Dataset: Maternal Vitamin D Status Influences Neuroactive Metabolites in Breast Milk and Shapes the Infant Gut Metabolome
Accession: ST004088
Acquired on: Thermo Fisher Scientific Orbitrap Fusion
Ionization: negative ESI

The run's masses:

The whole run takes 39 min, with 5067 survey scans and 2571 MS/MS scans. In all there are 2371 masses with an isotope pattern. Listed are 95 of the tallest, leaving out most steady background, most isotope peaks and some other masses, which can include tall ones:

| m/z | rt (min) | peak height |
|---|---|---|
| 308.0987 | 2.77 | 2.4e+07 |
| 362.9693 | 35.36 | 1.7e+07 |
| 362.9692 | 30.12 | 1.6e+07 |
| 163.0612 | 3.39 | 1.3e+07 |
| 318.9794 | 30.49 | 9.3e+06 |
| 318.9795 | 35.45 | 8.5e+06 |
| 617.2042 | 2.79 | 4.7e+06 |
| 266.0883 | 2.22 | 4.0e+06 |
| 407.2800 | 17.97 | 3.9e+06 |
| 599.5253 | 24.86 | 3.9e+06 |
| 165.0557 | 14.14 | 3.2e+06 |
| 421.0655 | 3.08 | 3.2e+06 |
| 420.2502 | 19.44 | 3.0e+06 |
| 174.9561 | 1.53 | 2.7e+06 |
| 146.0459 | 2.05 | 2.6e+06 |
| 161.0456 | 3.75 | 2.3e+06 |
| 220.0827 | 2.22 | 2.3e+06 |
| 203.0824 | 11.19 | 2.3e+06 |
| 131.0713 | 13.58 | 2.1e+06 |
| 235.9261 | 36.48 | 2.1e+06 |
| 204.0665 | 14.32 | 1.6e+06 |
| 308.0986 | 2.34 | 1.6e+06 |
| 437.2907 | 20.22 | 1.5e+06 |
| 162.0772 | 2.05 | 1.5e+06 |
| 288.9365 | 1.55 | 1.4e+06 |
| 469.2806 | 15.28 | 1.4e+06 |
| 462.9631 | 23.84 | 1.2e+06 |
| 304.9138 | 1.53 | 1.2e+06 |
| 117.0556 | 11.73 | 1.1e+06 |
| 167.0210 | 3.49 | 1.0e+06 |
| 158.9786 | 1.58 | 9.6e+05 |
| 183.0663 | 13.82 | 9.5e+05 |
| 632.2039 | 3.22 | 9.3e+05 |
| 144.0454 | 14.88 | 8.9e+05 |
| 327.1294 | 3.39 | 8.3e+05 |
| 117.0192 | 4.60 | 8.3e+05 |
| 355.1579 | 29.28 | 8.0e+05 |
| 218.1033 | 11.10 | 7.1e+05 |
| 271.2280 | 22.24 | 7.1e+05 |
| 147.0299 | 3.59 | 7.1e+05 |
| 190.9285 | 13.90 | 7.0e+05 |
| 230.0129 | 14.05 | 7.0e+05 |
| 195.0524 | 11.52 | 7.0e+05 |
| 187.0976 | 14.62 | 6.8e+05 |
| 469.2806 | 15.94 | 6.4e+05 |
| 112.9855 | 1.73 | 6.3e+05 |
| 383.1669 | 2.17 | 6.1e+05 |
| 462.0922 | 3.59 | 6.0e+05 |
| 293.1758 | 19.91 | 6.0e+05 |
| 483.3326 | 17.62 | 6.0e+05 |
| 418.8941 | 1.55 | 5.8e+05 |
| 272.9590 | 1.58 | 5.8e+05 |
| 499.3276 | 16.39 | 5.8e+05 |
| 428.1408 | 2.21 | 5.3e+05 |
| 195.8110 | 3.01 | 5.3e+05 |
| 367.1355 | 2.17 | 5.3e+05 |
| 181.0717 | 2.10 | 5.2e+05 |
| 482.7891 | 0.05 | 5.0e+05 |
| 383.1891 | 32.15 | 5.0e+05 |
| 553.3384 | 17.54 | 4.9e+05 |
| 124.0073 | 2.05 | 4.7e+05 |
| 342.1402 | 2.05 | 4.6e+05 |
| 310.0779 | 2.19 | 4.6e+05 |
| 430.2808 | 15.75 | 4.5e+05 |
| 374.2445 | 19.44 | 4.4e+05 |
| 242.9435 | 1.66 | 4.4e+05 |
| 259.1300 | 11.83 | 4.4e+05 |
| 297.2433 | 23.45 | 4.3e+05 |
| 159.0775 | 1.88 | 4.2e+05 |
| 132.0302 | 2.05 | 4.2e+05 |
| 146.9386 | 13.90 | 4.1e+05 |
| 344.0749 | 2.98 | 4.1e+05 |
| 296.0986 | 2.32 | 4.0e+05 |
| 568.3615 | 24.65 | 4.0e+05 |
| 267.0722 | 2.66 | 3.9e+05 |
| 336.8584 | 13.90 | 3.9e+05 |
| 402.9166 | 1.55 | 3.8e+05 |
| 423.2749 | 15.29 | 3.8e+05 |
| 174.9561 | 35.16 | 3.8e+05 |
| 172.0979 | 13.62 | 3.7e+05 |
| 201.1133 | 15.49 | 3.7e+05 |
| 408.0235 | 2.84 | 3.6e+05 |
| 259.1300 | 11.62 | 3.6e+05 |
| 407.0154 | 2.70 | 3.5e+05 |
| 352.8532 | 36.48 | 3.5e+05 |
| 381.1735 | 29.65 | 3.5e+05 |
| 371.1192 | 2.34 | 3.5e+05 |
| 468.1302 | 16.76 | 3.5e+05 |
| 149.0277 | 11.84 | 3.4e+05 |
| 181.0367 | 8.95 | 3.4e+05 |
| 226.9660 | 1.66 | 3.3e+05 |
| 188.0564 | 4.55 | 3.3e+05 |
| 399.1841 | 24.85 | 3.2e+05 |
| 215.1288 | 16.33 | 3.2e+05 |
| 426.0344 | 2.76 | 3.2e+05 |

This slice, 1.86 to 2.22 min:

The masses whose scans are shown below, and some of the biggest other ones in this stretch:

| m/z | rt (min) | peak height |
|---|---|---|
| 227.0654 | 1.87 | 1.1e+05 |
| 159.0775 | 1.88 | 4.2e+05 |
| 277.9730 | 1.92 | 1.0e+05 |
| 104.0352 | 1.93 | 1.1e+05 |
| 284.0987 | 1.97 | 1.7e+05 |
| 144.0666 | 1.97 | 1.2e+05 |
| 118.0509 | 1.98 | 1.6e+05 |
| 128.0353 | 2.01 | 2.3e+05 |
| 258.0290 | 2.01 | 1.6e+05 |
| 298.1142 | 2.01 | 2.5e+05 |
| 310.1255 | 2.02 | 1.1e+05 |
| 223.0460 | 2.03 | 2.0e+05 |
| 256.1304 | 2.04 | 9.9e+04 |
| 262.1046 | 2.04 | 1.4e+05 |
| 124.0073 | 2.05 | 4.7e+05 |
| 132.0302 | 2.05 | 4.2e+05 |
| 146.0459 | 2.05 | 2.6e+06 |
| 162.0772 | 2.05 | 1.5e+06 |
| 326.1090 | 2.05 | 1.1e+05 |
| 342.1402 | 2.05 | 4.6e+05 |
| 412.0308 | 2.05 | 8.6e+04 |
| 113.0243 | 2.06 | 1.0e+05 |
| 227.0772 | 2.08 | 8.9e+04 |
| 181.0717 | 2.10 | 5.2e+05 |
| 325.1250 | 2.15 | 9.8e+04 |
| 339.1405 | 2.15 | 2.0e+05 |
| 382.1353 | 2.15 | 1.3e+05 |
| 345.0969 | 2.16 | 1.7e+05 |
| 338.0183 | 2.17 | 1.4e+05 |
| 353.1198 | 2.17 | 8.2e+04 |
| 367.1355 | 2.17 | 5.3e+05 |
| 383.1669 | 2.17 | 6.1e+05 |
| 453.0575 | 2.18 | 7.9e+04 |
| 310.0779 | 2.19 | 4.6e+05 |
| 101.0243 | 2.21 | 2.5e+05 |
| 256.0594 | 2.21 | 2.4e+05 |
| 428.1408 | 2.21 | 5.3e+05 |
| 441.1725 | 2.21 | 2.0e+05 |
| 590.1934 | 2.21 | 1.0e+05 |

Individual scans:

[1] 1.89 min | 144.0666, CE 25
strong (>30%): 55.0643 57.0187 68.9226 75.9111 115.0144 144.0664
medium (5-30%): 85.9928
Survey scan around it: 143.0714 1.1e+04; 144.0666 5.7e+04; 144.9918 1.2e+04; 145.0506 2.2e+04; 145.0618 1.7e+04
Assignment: Ion C6H10NO3-, likely [M-H]- of C6H11NO3; structure open. Some main peaks are unassigned, so the spectrum may be mixed.

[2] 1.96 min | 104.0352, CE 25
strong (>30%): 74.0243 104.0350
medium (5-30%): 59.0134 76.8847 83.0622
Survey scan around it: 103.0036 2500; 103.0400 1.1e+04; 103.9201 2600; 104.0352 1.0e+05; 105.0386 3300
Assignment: Ion C3H6NO3-, likely [M-H]- of C3H7NO3; structure open. Estimated probability 0.96.

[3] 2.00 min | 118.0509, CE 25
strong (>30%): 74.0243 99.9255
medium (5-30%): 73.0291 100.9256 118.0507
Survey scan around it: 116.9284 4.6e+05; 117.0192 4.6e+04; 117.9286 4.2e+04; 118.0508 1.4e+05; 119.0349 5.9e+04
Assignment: Losses from the precursor: CH3NO to 73.0291. Fragments: 74.0243 C2H4NO2-, 73.0291 C3H5O2-. The ion is C4H8NO3-.

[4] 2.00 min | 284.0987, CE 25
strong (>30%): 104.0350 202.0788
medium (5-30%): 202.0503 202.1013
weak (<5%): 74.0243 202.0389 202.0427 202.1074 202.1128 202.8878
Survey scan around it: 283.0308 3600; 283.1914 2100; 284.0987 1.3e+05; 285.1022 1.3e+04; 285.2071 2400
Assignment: Losses from the precursor: C6H12O6 to 104.0350. Formula: undetermined. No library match.

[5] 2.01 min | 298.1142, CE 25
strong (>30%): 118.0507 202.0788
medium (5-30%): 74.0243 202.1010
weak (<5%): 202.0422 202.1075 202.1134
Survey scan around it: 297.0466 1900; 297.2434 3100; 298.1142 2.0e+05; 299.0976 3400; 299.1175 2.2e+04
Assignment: Losses from the precursor: C6H12O6 to 118.0507. Formula: undetermined. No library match.

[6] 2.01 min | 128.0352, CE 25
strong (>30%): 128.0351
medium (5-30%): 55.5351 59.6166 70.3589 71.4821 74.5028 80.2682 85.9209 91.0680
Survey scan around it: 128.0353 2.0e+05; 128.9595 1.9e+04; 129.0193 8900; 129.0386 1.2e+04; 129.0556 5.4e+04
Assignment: The ion is C5H6NO3-. This ion alone may not settle the call. Some main peaks are unassigned, so the spectrum may be mixed.

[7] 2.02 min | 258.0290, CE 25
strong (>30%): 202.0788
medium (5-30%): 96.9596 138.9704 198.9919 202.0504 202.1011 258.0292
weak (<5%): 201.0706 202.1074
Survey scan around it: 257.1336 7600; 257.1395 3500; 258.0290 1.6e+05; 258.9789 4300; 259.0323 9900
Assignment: The ion is C6H12NO8S-. This scan alone may not settle the call. Some main peaks are unassigned, so the spectrum may be mixed.

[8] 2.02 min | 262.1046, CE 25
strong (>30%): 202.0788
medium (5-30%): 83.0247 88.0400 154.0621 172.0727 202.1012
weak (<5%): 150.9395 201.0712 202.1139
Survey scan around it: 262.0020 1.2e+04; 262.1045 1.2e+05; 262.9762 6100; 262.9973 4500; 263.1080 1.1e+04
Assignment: Formula: undetermined. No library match.

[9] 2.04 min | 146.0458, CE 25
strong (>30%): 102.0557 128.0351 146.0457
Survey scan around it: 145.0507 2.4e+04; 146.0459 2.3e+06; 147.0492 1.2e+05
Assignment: C5H9NO4, seen as [M-H]-; assigned to glutamic acid, NC(CCC(=O)O)C(=O)O. Estimated probability 0.96.
Candidates for C5H9NO4 [M-H]-, with the chance of each:
glutamic acid, NC(CCC(=O)O)C(=O)O (96%)
other (4%)

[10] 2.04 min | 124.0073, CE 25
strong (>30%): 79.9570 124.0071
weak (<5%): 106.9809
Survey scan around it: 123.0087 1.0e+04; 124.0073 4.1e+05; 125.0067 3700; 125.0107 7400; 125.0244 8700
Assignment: C2H7NO3S, seen as [M-H]-; assigned to Taurine, NCCS(=O)(=O)O. Estimated probability 0.93. Class: Organic sulfonic acids and derivatives.
Candidates for C2H7NO3S [M-H]-, with the chance of each:
Taurine, NCCS(=O)(=O)O (93%)
other (7%)

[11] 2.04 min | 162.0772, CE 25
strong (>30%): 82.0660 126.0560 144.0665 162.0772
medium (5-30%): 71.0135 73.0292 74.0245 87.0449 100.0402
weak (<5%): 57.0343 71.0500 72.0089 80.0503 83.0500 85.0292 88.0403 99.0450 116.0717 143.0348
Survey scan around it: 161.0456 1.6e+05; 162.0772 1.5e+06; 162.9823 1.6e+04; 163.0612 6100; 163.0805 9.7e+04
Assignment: The ion is C6H12NO4-. Estimated probability 1.00.

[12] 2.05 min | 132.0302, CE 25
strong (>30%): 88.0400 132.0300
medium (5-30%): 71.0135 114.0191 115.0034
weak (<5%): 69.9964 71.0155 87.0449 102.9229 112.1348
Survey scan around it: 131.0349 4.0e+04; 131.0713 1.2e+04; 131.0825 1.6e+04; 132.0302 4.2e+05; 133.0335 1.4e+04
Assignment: C4H7NO4, seen as [M-H]-; assigned to Aspartic acid, NC(CC(=O)O)C(=O)O. Estimated probability 0.97. Class: Carboxylic acids and derivatives.
Candidates for C4H7NO4 [M-H]-, with the chance of each:
Aspartic acid, NC(CC(=O)O)C(=O)O (97%)
other (3%)

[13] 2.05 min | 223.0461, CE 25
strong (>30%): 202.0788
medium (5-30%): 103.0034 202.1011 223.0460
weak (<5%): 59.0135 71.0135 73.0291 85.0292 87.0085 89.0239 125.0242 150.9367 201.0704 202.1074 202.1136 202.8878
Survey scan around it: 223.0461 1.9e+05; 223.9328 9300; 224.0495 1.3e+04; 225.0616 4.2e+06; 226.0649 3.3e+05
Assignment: Ion formula probably C7H11O8-. Some main peaks are unassigned, so the spectrum may be mixed.

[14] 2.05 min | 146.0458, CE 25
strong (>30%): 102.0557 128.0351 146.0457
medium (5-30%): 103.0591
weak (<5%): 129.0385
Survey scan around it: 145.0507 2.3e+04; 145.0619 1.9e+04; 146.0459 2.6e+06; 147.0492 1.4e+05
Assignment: The ion is C5H8NO4-. Estimated probability 1.00. Class: Carboxylic acids and derivatives.

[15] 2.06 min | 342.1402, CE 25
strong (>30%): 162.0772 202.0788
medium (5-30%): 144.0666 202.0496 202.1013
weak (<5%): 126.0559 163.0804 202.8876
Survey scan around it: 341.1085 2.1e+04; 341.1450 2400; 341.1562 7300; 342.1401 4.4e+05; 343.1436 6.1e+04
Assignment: Losses from the precursor: C6H12O6 to 162.0772. Formula: undetermined. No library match.

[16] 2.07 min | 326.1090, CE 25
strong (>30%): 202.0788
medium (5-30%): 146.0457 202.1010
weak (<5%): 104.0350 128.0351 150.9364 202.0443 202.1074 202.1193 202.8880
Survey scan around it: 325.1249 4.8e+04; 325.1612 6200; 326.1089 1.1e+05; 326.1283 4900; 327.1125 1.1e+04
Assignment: Losses from the precursor: C6H12O6 to 146.0457. Formula: undetermined. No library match.

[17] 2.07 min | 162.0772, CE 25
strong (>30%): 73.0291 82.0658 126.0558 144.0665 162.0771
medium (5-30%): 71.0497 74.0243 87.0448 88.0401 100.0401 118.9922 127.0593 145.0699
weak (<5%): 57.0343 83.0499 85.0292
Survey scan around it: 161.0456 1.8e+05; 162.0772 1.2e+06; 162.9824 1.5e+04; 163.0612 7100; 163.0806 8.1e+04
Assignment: The ion is C6H12NO4-. Estimated probability 1.00.

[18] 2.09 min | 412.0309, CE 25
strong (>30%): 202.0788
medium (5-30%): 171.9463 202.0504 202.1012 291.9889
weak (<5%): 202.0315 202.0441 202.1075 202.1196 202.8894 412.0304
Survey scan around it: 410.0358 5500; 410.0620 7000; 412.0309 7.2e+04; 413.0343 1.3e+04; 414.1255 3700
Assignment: Reads as copper adduct ion (CuC13H19NO10-). Estimated probability 0.52.

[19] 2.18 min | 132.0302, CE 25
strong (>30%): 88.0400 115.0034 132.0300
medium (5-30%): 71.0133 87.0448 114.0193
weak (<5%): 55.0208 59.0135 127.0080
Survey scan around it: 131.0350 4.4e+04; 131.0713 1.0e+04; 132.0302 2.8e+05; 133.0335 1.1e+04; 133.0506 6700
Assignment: C4H7NO4, seen as [M-H]-; assigned to Aspartic acid, NC(CC(=O)O)C(=O)O. Estimated probability 0.97. Class: Carboxylic acids and derivatives.
Candidates for C4H7NO4 [M-H]-, with the chance of each:
Aspartic acid, NC(CC(=O)O)C(=O)O (97%)
other (3%)

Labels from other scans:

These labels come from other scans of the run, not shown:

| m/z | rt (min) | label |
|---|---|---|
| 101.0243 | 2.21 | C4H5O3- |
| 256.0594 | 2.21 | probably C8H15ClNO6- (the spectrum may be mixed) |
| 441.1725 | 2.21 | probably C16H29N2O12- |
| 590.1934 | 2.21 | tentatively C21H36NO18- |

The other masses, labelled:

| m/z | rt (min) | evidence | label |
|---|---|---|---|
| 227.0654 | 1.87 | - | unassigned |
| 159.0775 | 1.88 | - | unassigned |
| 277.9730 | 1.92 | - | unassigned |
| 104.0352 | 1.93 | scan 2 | probably C3H7NO3 [M-H]- |
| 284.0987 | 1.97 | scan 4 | unassigned |
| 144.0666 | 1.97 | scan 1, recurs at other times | probably C6H11NO3 [M-H]- (the spectrum may be mixed) (perhaps background, or a peak's tail) |
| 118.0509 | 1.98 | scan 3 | probably C4H8NO3- |
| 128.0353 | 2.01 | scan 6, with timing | C5H6NO3-, probably an in-source fragment of the molecule that gives 146.0459 (glutamic acid) |
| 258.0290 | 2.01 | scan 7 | probably C6H12NO8S- (the spectrum may be mixed) |
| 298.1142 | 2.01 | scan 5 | unassigned |
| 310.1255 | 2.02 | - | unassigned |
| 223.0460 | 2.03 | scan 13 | tentatively C7H11O8- (the spectrum may be mixed) |
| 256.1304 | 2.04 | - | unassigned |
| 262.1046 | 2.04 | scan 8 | unassigned |
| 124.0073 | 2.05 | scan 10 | Taurine, C2H7NO3S [M-H]- |
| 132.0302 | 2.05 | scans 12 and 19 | Aspartic acid, C4H7NO4 [M-H]- |
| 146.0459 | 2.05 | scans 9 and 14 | glutamic acid, C5H9NO4 [M-H]- |
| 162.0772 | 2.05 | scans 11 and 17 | C6H12NO4- |
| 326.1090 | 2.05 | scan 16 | unassigned |
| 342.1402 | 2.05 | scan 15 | unassigned |
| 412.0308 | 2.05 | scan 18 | probably a copper adduct ion |
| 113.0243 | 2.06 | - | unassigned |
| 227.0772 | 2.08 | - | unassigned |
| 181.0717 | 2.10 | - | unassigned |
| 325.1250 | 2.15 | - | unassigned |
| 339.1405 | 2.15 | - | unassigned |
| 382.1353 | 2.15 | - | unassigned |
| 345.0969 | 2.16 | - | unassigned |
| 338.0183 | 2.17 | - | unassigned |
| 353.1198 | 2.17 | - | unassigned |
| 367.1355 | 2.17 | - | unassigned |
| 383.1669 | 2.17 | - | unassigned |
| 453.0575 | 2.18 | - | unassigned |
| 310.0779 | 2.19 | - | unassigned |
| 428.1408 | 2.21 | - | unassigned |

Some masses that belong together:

- At 2.05 min, 2 masses probably come from one molecule, glutamic acid (C5H9NO4): 146.0459 [M-H]- and 128.0353 fragment.